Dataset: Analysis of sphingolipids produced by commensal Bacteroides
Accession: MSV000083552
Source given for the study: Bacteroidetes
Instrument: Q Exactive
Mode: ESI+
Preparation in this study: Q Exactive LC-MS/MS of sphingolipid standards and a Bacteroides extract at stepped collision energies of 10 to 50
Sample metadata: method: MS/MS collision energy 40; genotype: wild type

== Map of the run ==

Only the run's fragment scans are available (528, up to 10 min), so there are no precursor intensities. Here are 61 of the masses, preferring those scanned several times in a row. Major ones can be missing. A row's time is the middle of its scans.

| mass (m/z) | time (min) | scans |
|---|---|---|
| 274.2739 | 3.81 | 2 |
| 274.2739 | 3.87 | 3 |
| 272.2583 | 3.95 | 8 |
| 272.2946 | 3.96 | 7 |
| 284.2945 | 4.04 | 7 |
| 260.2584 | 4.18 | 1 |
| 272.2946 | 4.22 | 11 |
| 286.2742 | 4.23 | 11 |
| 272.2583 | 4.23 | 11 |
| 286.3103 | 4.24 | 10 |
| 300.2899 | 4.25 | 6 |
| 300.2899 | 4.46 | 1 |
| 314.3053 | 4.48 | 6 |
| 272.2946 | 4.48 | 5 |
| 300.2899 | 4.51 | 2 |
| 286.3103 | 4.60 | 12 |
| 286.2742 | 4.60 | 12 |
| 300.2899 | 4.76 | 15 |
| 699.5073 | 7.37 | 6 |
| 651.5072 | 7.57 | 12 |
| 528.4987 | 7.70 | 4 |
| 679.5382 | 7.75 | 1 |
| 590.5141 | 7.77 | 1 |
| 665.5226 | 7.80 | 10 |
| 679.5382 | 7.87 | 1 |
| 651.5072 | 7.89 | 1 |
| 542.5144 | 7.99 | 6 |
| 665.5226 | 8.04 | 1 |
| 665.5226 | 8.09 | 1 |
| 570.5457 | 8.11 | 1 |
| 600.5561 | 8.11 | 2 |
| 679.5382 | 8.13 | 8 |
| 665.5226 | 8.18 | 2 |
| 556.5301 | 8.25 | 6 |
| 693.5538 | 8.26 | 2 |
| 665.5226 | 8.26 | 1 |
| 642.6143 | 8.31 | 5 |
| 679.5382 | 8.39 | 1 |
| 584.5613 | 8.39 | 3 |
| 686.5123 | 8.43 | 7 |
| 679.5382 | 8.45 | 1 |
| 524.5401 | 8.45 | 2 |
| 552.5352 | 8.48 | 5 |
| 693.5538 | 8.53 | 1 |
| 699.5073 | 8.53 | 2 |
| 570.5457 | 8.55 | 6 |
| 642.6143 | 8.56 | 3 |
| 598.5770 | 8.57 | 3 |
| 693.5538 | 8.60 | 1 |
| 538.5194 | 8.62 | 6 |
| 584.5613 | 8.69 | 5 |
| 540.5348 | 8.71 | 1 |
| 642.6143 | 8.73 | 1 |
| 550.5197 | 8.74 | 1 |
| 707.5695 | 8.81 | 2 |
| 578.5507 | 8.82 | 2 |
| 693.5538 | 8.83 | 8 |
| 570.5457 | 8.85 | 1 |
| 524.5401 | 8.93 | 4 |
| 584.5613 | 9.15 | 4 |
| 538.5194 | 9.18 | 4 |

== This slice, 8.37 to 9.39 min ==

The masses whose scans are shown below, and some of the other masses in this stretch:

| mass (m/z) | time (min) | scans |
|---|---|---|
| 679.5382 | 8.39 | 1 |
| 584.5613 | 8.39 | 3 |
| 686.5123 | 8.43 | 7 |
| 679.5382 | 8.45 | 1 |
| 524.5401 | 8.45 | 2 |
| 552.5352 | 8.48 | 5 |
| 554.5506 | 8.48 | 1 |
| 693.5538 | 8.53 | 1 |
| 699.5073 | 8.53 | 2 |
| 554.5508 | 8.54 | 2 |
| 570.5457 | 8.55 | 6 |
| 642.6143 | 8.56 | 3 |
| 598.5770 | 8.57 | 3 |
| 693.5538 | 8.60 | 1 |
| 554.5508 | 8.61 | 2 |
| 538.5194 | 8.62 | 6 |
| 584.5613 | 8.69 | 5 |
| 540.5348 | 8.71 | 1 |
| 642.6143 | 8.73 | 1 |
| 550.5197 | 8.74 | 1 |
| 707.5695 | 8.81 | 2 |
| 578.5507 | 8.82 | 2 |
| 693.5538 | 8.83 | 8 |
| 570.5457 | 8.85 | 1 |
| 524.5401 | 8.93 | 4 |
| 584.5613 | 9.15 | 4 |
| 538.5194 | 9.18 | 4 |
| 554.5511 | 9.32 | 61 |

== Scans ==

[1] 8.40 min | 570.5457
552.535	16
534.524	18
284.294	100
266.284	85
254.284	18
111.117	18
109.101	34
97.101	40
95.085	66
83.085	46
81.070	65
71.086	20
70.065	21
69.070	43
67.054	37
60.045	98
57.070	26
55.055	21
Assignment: Ion C35H72NO4+, likely [M+H]+ of C35H71NO4; structure open. Confidence 0.97. Likely class: Sphingolipids.
Annotated peaks: 552.535: C35H70NO3+ (H2O lost); 534.524: C35H68NO2+ (2 H2O lost); 284.294: C18H38NO+; 266.284: C18H36N+; 254.284: C17H36N+; 111.117: C8H15+; 109.101: C8H13+; 97.101: C7H13+; 95.085: C7H11+; 83.085: C6H11+; 81.070: C6H9+; 71.086: C5H11+; 70.065: C4H8N+; 69.070: C5H9+; 67.054: C5H7+; 60.045: C2H6NO+; 57.070: C4H9+; 55.055: C4H7+

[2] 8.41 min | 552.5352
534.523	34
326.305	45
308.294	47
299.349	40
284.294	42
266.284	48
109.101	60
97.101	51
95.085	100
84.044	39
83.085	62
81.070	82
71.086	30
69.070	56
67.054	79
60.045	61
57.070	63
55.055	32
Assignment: Comes out with scan 1, and the two masses fit one molecule, C35H71NO4, as [M+H]+ there and [M+H-H2O]+ here. That would make the ion C35H70NO3+.
Annotated peaks: 534.523: C35H68NO2+ (H2O lost); 326.305: C20H40NO2+; 308.294: C20H38NO+; 284.294: C18H38NO+; 266.284: C18H36N+; 109.101: C8H13+; 97.101: C7H13+; 95.085: C7H11+; 84.044: C4H6NO+; 83.085: C6H11+; 81.070: C6H9+; 71.086: C5H11+; 69.070: C5H9+; 67.054: C5H7+; 60.045: C2H6NO+; 57.070: C4H9+; 55.055: C4H7+

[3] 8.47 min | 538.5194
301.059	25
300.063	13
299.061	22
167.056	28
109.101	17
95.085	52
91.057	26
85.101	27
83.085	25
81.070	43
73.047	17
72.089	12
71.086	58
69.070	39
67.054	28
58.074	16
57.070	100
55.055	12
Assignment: Ion formula C34H68NO3+; adduct and structure open. Confidence 0.99.
Annotated peaks: 109.101: C8H13+; 95.085: C7H11+; 85.101: C6H13+; 83.085: C6H11+; 81.070: C6H9+; 71.086: C5H11+; 69.070: C5H9+; 67.054: C5H7+; 57.070: C4H9+; 55.055: C4H7+

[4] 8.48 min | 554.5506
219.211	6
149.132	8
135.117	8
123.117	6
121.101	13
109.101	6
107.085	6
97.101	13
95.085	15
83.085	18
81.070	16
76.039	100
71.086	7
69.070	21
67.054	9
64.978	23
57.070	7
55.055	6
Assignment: Ion formula C35H72NO3+; adduct and structure open. A better scan would help confirm this. Confidence 0.94.
Annotated peaks: 219.211: C16H27+; 149.132: C11H17+; 135.117: C10H15+; 123.117: C9H15+; 121.101: C9H13+; 109.101: C8H13+; 107.085: C8H11+; 97.101: C7H13+; 95.085: C7H11+; 83.085: C6H11+; 81.070: C6H9+; 76.039: C2H6NO2+; 71.086: C5H11+; 69.070: C5H9+; 67.054: C5H7+; 57.070: C4H9+; 55.055: C4H7+

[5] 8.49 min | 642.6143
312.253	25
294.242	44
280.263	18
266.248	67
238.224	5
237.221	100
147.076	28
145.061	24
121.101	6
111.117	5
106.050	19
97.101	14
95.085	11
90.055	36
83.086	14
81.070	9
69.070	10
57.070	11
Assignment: Formula candidates: C38H80N3O4+, score 0.09. Small ions: 147.076 C5H11N2O3+, 145.061 C5H9N2O3+, 121.101 C9H13+, 111.117 C8H15+, 106.050 C3H8NO3+, 97.101 C7H13+, 95.085 C7H11+, 90.055 C3H8NO2+, 83.086 C6H11+, 81.070 C6H9+, 69.070 C5H9+, 57.070 C4H9+.

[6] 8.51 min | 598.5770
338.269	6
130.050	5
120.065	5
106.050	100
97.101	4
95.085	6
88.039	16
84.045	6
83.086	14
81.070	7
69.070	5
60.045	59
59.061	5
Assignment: Formula candidates: C37H76NO4+, score 0.89. If C37H76NO4+: assigned product ions: 97.101 C7H13+, 95.085 C7H11+, 83.086 C6H11+, 81.070 C6H9+, 69.070 C5H9+.

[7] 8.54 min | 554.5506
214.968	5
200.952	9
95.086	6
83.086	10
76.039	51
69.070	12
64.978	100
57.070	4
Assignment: Ion formula C35H72NO3+; adduct and structure open. A better scan would help confirm this. Some main peaks are unassigned, so the spectrum may be mixed.

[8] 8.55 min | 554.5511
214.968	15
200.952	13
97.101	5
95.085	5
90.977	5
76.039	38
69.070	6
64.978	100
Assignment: Ion formula C35H72NO3+; adduct and structure open. A better scan would help confirm this. Some main peaks are unassigned, so the spectrum may be mixed.

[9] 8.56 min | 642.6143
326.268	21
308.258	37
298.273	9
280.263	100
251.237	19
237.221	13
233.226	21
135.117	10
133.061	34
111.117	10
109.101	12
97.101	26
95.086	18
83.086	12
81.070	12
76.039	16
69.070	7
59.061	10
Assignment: Formula candidates: C38H80N3O4+, score 0.09. Small ions: 135.117 C10H15+, 111.117 C8H15+, 109.101 C8H13+, 97.101 C7H13+, 95.086 C7H11+, 83.086 C6H11+, 81.070 C6H9+, 76.039 C2H6NO2+, 69.070 C5H9+, 59.061 C2H7N2+.

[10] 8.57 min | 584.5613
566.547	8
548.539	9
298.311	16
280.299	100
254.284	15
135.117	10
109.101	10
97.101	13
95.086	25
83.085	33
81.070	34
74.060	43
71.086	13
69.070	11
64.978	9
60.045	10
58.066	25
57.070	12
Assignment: Ion C36H74NO4+, likely [M+H]+ of C36H73NO4; structure open. Confidence 0.98.
Annotated peaks: 548.539: C36H70NO2+ (2 H2O lost); 298.311: C19H40NO+; 280.299: C19H38N+; 254.284: C17H36N+; 135.117: C10H15+; 109.101: C8H13+; 97.101: C7H13+; 95.086: C7H11+; 83.085: C6H11+; 81.070: C6H9+; 74.060: C3H8NO+; 71.086: C5H11+; 69.070: C5H9+; 60.045: C2H6NO+; 58.066: C3H8N+; 57.070: C4H9+

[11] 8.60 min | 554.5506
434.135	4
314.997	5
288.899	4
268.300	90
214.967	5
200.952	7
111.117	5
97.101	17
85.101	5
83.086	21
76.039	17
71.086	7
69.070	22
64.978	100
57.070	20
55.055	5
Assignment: Ion C35H72NO3+, likely [M+H]+ of C35H71NO3; structure open. Confidence 0.86.
Annotated peaks: 268.300: C18H38N+; 111.117: C8H15+; 97.101: C7H13+; 85.101: C6H13+; 83.086: C6H11+; 76.039: C2H6NO2+; 71.086: C5H11+; 69.070: C5H9+; 57.070: C4H9+; 55.055: C4H7+

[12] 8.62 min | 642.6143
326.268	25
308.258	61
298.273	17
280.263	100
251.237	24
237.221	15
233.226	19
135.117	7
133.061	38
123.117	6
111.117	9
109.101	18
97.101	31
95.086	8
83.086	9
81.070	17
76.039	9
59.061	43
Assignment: Small ions: 135.117 C10H15+, 123.117 C9H15+, 111.117 C8H15+, 109.101 C8H13+, 97.101 C7H13+, 95.086 C7H11+, 83.086 C6H11+, 81.070 C6H9+, 76.039 C2H6NO2+, 59.061 C2H7N2+.

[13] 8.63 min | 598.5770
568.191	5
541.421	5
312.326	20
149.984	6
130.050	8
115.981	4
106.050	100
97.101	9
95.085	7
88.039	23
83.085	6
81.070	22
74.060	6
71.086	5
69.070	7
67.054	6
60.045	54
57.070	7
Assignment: Formula candidates: C37H76NO4+, score 0.88. If C37H76NO4+: peaks explained: 312.326 C20H42NO+, 97.101 C7H13+, 95.085 C7H11+, 83.085 C6H11+, 81.070 C6H9+, 71.086 C5H11+, 69.070 C5H9+, 67.054 C5H7+, 57.070 C4H9+.

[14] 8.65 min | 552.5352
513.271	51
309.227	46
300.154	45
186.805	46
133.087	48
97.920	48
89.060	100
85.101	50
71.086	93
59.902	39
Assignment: This mass peaks at the same time as that of scan 1, and the two masses fit one molecule, C35H71NO4, as [M+H]+ there and [M+H-H2O]+ here. So this ion is probably C35H70NO3+.
Annotated peaks: 85.101: C6H13+; 71.086: C5H11+

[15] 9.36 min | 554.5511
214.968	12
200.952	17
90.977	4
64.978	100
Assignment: Reads as inorganic or metal-containing ion. Confidence 0.80.

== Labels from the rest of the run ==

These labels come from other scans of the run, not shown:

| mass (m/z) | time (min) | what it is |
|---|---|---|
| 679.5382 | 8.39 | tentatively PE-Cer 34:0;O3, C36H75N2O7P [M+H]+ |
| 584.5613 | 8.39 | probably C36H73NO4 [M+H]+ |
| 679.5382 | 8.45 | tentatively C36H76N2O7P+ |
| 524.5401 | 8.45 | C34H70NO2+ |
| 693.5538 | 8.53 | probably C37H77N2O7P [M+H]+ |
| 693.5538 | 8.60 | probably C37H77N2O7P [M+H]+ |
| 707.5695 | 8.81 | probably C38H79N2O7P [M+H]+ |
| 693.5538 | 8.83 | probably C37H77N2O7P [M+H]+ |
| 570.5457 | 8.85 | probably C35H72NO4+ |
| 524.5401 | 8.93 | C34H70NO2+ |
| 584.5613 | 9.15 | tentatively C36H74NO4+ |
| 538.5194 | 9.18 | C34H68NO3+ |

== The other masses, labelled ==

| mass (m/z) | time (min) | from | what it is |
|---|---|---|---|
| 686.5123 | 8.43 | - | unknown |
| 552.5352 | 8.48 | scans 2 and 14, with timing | probably [M+H-H2O]+ of the molecule that gives 570.5457 (C35H71NO4) |
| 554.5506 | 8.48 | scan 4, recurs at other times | probably C35H72NO3+ (perhaps background, or a peak's tail) |
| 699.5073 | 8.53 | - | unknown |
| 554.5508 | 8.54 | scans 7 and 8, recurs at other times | probably C35H72NO3+ (the spectrum may be mixed) (perhaps background, or a peak's tail) |
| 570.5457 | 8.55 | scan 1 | probably C35H71NO4 [M+H]+ |
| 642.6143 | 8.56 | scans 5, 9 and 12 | unknown |
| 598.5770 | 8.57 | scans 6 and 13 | unknown |
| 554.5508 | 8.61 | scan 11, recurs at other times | probably C35H71NO3 [M+H]+ (perhaps background, or a peak's tail) |
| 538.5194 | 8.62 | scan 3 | C34H68NO3+ |
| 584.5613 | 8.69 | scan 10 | probably C36H73NO4 [M+H]+ |
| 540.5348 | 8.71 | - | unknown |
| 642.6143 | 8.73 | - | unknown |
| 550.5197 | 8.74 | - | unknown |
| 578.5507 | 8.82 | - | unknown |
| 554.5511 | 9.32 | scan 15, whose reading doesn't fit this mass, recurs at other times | unknown (perhaps background, or a peak's tail) |

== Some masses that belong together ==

- At 8.55 min, 2 masses probably come from one molecule, C35H71NO4: 570.5457 [M+H]+ and 552.5352 [M+H-H2O]+.